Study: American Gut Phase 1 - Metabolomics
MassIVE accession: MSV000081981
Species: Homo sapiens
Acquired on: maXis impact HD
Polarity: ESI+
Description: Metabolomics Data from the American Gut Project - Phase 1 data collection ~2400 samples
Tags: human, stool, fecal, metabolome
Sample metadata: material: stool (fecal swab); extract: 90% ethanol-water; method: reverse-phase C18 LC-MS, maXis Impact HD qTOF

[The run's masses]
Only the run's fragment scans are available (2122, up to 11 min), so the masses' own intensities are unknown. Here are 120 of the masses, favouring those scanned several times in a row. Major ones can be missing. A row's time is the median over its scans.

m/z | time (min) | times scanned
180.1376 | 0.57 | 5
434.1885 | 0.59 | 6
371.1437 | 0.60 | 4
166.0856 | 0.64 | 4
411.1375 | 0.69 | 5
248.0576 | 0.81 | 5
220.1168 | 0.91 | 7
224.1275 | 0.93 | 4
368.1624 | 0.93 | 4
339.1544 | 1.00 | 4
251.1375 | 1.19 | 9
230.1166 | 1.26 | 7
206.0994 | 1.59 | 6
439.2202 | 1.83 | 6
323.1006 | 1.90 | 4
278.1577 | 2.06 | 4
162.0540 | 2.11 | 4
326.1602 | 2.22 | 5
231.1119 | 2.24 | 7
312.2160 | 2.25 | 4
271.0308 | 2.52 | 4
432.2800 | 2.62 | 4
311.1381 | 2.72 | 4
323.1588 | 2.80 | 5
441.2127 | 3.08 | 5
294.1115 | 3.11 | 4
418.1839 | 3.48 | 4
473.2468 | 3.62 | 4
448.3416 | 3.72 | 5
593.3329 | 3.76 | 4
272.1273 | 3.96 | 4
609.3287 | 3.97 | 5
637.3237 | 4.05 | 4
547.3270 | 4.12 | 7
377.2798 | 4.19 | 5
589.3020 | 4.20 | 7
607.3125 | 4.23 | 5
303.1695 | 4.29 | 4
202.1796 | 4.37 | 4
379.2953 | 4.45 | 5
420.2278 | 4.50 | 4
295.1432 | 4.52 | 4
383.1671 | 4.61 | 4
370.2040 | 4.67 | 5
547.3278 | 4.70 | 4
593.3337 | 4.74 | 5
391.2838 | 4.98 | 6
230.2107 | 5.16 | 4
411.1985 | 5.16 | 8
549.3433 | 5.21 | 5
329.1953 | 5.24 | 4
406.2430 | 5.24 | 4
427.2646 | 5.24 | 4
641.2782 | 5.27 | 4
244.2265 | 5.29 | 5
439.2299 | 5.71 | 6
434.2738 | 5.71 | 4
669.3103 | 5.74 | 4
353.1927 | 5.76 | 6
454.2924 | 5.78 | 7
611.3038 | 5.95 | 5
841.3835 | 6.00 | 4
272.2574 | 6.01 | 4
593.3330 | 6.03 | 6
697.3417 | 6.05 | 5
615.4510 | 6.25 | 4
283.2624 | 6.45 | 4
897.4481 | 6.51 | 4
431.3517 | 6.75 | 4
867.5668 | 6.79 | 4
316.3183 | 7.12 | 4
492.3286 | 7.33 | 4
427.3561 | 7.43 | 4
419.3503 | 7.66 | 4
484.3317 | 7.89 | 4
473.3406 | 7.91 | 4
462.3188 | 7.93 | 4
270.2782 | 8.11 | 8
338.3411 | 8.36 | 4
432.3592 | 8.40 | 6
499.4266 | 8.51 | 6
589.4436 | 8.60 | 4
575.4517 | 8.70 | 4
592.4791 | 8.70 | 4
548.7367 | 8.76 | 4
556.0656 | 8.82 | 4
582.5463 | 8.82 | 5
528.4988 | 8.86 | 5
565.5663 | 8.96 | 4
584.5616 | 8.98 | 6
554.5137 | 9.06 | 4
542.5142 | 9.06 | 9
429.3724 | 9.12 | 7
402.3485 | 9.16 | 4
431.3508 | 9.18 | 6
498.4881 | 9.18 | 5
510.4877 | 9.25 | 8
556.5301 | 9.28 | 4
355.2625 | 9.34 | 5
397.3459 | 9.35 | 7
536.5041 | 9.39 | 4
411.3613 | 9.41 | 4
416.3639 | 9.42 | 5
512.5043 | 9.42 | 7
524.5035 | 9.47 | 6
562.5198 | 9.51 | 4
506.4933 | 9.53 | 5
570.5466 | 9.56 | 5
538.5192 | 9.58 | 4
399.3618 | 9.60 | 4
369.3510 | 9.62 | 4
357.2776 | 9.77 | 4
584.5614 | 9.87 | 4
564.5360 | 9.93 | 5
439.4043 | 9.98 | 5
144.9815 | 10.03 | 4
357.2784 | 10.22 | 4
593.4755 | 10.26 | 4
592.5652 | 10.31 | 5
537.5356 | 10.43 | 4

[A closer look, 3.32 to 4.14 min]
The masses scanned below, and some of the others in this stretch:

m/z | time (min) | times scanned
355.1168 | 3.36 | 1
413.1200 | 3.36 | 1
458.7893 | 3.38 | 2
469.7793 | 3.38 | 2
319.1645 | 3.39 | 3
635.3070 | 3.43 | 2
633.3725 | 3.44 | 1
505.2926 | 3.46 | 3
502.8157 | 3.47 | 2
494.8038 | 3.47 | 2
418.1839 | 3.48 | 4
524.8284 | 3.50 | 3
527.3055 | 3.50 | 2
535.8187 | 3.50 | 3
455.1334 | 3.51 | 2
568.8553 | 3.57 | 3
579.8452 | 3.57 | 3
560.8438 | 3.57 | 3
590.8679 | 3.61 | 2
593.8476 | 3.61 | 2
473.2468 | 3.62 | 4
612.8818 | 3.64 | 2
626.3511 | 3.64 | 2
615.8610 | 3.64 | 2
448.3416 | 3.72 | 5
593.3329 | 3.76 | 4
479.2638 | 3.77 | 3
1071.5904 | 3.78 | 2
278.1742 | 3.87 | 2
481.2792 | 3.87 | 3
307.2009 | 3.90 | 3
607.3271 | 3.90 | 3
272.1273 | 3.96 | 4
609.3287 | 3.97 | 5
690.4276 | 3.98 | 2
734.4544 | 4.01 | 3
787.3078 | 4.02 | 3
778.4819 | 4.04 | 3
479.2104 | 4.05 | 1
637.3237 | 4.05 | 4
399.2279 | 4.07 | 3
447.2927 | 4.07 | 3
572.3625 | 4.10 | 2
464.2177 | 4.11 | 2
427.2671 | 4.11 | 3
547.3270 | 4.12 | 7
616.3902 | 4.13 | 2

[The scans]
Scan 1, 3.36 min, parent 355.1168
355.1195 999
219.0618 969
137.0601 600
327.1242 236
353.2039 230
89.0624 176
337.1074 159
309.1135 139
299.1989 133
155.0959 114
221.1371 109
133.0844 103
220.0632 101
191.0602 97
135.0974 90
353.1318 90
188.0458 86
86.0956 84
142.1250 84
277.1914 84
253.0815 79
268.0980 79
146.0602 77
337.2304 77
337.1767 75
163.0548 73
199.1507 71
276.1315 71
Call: C20H19O6+; most likely C20H18O6 as [M+H]+. No structure assigned.

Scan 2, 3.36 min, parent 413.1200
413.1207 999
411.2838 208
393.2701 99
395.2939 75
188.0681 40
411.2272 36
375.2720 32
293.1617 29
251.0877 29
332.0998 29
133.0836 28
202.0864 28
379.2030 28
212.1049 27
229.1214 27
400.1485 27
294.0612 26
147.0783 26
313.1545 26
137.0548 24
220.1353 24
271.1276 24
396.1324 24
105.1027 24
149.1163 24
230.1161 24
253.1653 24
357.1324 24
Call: Ion formula probably C20H22NaO8+.

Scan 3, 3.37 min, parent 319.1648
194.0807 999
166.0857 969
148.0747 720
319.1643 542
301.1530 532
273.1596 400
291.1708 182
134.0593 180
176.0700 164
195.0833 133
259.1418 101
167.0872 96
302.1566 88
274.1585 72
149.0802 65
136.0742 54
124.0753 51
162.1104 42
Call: C17H23N2O4+; most likely C17H22N2O4 as [M+H]+. No structure assigned. Confidence 0.96.
Peak assignments:
- 124.0753 C7H10NO+
- 134.0593 C8H8NO+
- 136.0742 C8H10NO+
- 148.0747 C9H10NO+
- 166.0857 C9H12NO2+
- 176.0700 C10H10NO2+
- 194.0807 C10H12NO3+
- 259.1418 C15H19N2O2+
- 273.1596 C16H21N2O2+
- 291.1708 C16H23N2O3+
- 301.1530 C17H21N2O3+
- 319.1643 C17H23N2O4+ precursor

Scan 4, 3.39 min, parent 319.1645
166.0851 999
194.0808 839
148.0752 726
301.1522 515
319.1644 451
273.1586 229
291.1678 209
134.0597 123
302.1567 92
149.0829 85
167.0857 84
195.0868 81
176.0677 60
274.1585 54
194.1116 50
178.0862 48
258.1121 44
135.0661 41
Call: C17H23N2O4+; most likely C17H22N2O4 as [M+H]+. No structure assigned. Confidence 0.96.
Peak assignments:
- 134.0597 C8H8NO+
- 148.0752 C9H10NO+
- 166.0851 C9H12NO2+
- 178.0862 C10H12NO2+
- 194.0808 C10H12NO3+
- 258.1121 C15H16NO3+
- 273.1586 C16H21N2O2+
- 291.1678 C16H23N2O3+
- 301.1522 C17H21N2O3+
- 319.1644 C17H23N2O4+ precursor

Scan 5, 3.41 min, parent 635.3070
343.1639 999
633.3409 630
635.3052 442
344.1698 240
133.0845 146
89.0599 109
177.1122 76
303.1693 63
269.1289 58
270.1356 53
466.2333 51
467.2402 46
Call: Ion formula probably C34H43N4O8+. This spectrum alone may not be enough to confirm it. Confidence 0.63.
Peak assignments:
- 269.1289 C16H17N2O2+
- 303.1693 C17H23N2O3+
- 343.1639 C19H23N2O4+
- 635.3052 C34H43N4O8+ precursor

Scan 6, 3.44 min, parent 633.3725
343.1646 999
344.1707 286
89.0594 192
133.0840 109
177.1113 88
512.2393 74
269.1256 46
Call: Ion formula probably C28H57O15+. This scan alone may not settle the call. Some main peaks are unassigned, so the spectrum may be mixed.

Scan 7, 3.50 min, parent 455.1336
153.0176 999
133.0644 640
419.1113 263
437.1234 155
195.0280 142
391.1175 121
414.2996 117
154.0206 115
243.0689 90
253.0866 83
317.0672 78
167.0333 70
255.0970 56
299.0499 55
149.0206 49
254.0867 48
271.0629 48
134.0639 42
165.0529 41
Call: C24H23O9+; most likely C24H22O9 as [M+H]+. No structure assigned. Confidence 0.95.
Peak assignments:
- 133.0644 C9H9O+
- 153.0176 C7H5O4+
- 165.0529 C9H9O3+
- 167.0333 C8H7O4+
- 195.0280 C9H7O5+
- 253.0866 C16H13O3+
- 317.0672 C16H13O7+
- 391.1175 C23H19O6+
- 419.1113 C24H19O7+
- 437.1234 C24H21O8+

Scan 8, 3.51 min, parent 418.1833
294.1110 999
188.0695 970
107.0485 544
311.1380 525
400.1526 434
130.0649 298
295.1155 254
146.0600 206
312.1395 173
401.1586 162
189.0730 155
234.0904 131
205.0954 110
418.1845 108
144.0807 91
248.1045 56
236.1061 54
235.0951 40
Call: By mass alone: 144.0807 C10H10N+, 130.0649 C9H8N+.

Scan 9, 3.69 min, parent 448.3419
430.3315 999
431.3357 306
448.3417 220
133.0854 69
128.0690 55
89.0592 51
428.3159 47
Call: Composition C27H46NO4+; not identified further. Confidence 0.91.
Peak assignments:
- 128.0690 C6H10NO2+
- 430.3315 C27H44NO3+
- 448.3417 C27H46NO4+ precursor

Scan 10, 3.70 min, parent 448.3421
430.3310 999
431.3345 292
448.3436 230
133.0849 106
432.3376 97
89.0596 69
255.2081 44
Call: Composition C27H46NO4+; not identified further. Confidence 0.91.
Peak assignments:
- 255.2081 C19H27+
- 430.3310 C27H44NO3+
- 448.3436 C27H46NO4+ precursor

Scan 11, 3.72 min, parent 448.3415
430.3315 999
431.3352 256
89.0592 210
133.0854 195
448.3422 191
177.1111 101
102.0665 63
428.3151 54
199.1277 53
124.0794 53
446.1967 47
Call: Composition C27H46NO4+; not identified further. Confidence 0.91.
Peak assignments:
- 430.3315 C27H44NO3+
- 448.3422 C27H46NO4+ precursor

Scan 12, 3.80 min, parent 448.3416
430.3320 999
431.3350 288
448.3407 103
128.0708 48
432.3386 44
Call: Composition C27H46NO4+; not identified further. Confidence 1.00. Class: Steroids and steroid derivatives.
Peak assignments:
- 128.0708 C6H10NO2+
- 430.3320 C27H44NO3+
- 448.3407 C27H46NO4+ precursor

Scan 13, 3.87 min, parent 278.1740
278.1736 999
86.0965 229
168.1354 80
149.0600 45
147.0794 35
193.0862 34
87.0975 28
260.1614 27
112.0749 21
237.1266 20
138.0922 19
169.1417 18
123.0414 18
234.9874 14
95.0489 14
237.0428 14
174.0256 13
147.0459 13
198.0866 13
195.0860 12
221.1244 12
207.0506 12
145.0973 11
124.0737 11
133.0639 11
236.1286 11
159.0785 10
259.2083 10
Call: C16H24NO3+; most likely C16H23NO3 as [M+H]+. No structure assigned. Confidence 0.90.
Structure candidates for C16H23NO3 [M+H]+, most likely first:
- O=C(CCCCc1ccc(O)c(O)c1)N1CCCCC1: 0.31
- something else: 0.69
Peak assignments:
- 86.0965 C5H12N+
- 95.0489 C6H7O+
- 112.0749 C6H10NO+
- 133.0639 C9H9O+
- 138.0922 C8H12NO+
- 147.0794 C10H11O+
- 149.0600 C9H9O2+
- 193.0862 C11H13O3+
- 236.1286 C13H18NO3+
- 278.1736 C16H24NO3+ precursor

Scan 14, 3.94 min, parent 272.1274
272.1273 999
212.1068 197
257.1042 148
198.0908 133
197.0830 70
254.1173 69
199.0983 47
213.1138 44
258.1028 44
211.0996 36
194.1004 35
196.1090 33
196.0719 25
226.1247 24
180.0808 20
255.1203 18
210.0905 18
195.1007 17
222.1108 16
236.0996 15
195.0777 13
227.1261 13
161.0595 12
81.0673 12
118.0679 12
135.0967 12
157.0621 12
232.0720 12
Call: Composition C16H18NO3+; not identified further. Confidence 1.00.
Peak assignments:
- 161.0595 C10H9O2+
- 180.0808 C13H10N+
- 195.1007 C11H15O3+
- 198.0908 C13H12NO+
- 210.0905 C14H12NO+
- 212.1068 C14H14NO+
- 222.1108 C12H16NO3+
- 254.1173 C16H16NO2+
- 272.1273 C16H18NO3+ precursor

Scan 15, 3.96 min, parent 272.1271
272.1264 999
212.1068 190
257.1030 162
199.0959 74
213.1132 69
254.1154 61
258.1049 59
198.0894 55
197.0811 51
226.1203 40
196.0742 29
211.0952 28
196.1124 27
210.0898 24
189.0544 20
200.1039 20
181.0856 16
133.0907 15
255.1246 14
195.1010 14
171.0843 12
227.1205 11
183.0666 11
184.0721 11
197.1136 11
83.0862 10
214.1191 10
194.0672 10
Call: C16H18NO3+; most likely C16H17NO3 as [M+H]+. No structure assigned. Confidence 0.93.
Peak assignments:
- 83.0862 C6H11+
- 181.0856 C10H13O3+
- 189.0544 C11H9O3+
- 195.1010 C11H15O3+
- 196.0742 C13H10NO+
- 196.1124 C14H14N+
- 198.0894 C13H12NO+
- 210.0898 C14H12NO+
- 212.1068 C14H14NO+
- 226.1203 C15H16NO+
- 254.1154 C16H16NO2+
- 272.1264 C16H18NO3+ precursor

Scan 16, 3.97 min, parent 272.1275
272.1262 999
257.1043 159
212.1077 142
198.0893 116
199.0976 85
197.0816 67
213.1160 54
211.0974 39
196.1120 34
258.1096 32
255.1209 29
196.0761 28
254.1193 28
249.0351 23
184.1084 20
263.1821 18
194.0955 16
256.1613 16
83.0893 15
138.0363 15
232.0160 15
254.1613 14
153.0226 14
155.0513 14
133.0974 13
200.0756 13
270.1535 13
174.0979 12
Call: Composition C16H18NO3+; not identified further. Confidence 1.00.
Peak assignments:
- 194.0955 C14H12N+
- 196.0761 C13H10NO+
- 196.1120 C14H14N+
- 198.0893 C13H12NO+
- 212.1077 C14H14NO+
- 272.1262 C16H18NO3+ precursor

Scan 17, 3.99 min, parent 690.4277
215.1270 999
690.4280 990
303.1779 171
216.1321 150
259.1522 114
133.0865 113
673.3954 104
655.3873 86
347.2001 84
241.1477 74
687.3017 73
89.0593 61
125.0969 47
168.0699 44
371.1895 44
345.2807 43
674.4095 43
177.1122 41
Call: C31H64NO15+; most likely C31H60O15 as [M+NH4]+. No structure assigned. Confidence 0.91.
Structure candidates for C31H60O15 [M+NH4]+, most likely first:
- O=C(O)CCCCCCCC(=O)OCCOCCOCCOCCOCCOCCOCCOCCOCCOCCOCCO (in silico): 0.19
- something else: 0.81
Peak assignments:
- 89.0593 C4H9O2+
- 125.0969 C8H13O+
- 133.0865 C6H13O3+
- 177.1122 C8H17O4+
- 215.1270 C11H19O4+
- 259.1522 C13H23O5+
- 303.1779 C15H27O6+
- 347.2001 C24H27O2+
- 371.1895 C15H31O10+
- 655.3873 C31H59O14+
- 673.3954 C31H61O15+
- 690.4280 C31H64NO15+ precursor

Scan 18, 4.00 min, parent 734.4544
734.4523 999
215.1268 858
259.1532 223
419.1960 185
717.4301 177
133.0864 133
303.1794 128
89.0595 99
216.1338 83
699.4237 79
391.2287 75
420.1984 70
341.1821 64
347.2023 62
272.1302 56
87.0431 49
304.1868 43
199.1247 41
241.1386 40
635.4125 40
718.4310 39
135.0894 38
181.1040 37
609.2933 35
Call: Composition C33H68NO16+; not identified further. Confidence 0.95.
Peak assignments:
- 87.0431 C4H7O2+
- 89.0595 C4H9O2+
- 133.0864 C6H13O3+
- 215.1268 C11H19O4+
- 259.1532 C13H23O5+
- 303.1794 C15H27O6+
- 347.2023 C24H27O2+
- 717.4301 C33H65O16+
- 734.4523 C33H68NO16+ precursor

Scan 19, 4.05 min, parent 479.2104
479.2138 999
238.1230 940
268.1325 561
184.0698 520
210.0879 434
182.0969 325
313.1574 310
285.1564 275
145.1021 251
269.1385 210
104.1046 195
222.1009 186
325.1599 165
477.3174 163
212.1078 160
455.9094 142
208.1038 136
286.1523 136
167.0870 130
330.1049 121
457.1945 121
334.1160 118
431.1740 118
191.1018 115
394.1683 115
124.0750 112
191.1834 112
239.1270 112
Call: By mass alone: 145.1021 C11H13+.

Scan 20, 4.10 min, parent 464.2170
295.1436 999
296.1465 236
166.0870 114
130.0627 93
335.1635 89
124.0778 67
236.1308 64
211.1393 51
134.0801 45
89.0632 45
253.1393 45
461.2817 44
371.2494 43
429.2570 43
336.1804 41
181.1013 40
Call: Ion formula probably C26H30N3O5+. Confidence 0.57.
Peak assignments:
- 134.0801 C5H12NO3+
- 166.0870 C9H12NO2+
- 181.1013 C14H13+
- 295.1436 C18H19N2O2+
- 335.1635 C22H23O3+
- 336.1804 C18H26NO5+

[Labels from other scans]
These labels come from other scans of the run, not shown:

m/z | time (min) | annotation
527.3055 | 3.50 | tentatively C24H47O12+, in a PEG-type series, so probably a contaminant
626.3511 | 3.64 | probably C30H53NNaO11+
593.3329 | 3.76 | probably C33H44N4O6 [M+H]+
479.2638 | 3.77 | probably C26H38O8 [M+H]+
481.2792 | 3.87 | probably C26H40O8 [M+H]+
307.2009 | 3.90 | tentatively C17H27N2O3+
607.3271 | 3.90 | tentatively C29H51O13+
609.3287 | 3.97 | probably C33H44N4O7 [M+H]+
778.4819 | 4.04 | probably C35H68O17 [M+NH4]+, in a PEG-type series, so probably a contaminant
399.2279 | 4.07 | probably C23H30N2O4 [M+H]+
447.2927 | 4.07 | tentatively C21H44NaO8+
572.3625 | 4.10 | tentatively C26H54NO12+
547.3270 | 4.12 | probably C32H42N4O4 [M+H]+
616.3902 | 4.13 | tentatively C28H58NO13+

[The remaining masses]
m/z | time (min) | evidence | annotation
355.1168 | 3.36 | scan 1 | probably C20H18O6 [M+H]+
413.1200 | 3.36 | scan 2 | tentatively C20H22NaO8+
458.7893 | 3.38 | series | probably an ethoxylated polymer, in a series with steps of C2H4O
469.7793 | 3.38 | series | probably an ethoxylated polymer, in a series with steps of C2H4O
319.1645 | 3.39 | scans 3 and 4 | probably C17H22N2O4 [M+H]+
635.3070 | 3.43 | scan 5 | tentatively C34H43N4O8+
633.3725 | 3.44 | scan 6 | tentatively C28H57O15+ (the spectrum may be mixed)
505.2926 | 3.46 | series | probably an ethoxylated polymer, in a series with steps of C2H4O
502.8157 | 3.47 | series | probably an ethoxylated polymer, in a series with steps of C2H4O
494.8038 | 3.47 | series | probably an ethoxylated polymer, in a series with steps of C2H4O
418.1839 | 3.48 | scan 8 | unknown
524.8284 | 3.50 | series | probably an ethoxylated polymer, in a series with steps of C2H4O
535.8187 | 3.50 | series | probably an ethoxylated polymer, in a series with steps of C2H4O
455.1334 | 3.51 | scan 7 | probably C24H22O9 [M+H]+
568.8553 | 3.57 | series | probably an ethoxylated polymer, in a series with steps of C2H4O
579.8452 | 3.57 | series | probably an ethoxylated polymer, in a series with steps of C2H4O
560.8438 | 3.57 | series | probably an ethoxylated polymer, in a series with steps of C2H4O
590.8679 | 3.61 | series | probably an ethoxylated polymer, in a series with steps of C2H4O
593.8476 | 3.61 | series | probably an ethoxylated polymer, in a series with steps of C2H4O
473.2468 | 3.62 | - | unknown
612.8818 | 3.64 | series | probably an ethoxylated polymer, in a series with steps of C2H4O
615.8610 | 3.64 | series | probably an ethoxylated polymer, in a series with steps of C2H4O
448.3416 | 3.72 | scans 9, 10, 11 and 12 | C27H46NO4+
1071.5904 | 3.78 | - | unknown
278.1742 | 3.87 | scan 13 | probably C16H23NO3 [M+H]+
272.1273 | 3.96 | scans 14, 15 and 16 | probably C16H17NO3 [M+H]+
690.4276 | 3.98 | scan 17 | probably C31H60O15 [M+NH4]+, in a PEG-type series, so probably a contaminant
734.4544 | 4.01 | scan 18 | C33H68NO16+, in a PEG-type series, so probably a contaminant
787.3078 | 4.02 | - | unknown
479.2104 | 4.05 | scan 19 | unknown
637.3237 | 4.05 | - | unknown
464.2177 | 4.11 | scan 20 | tentatively C26H30N3O5+
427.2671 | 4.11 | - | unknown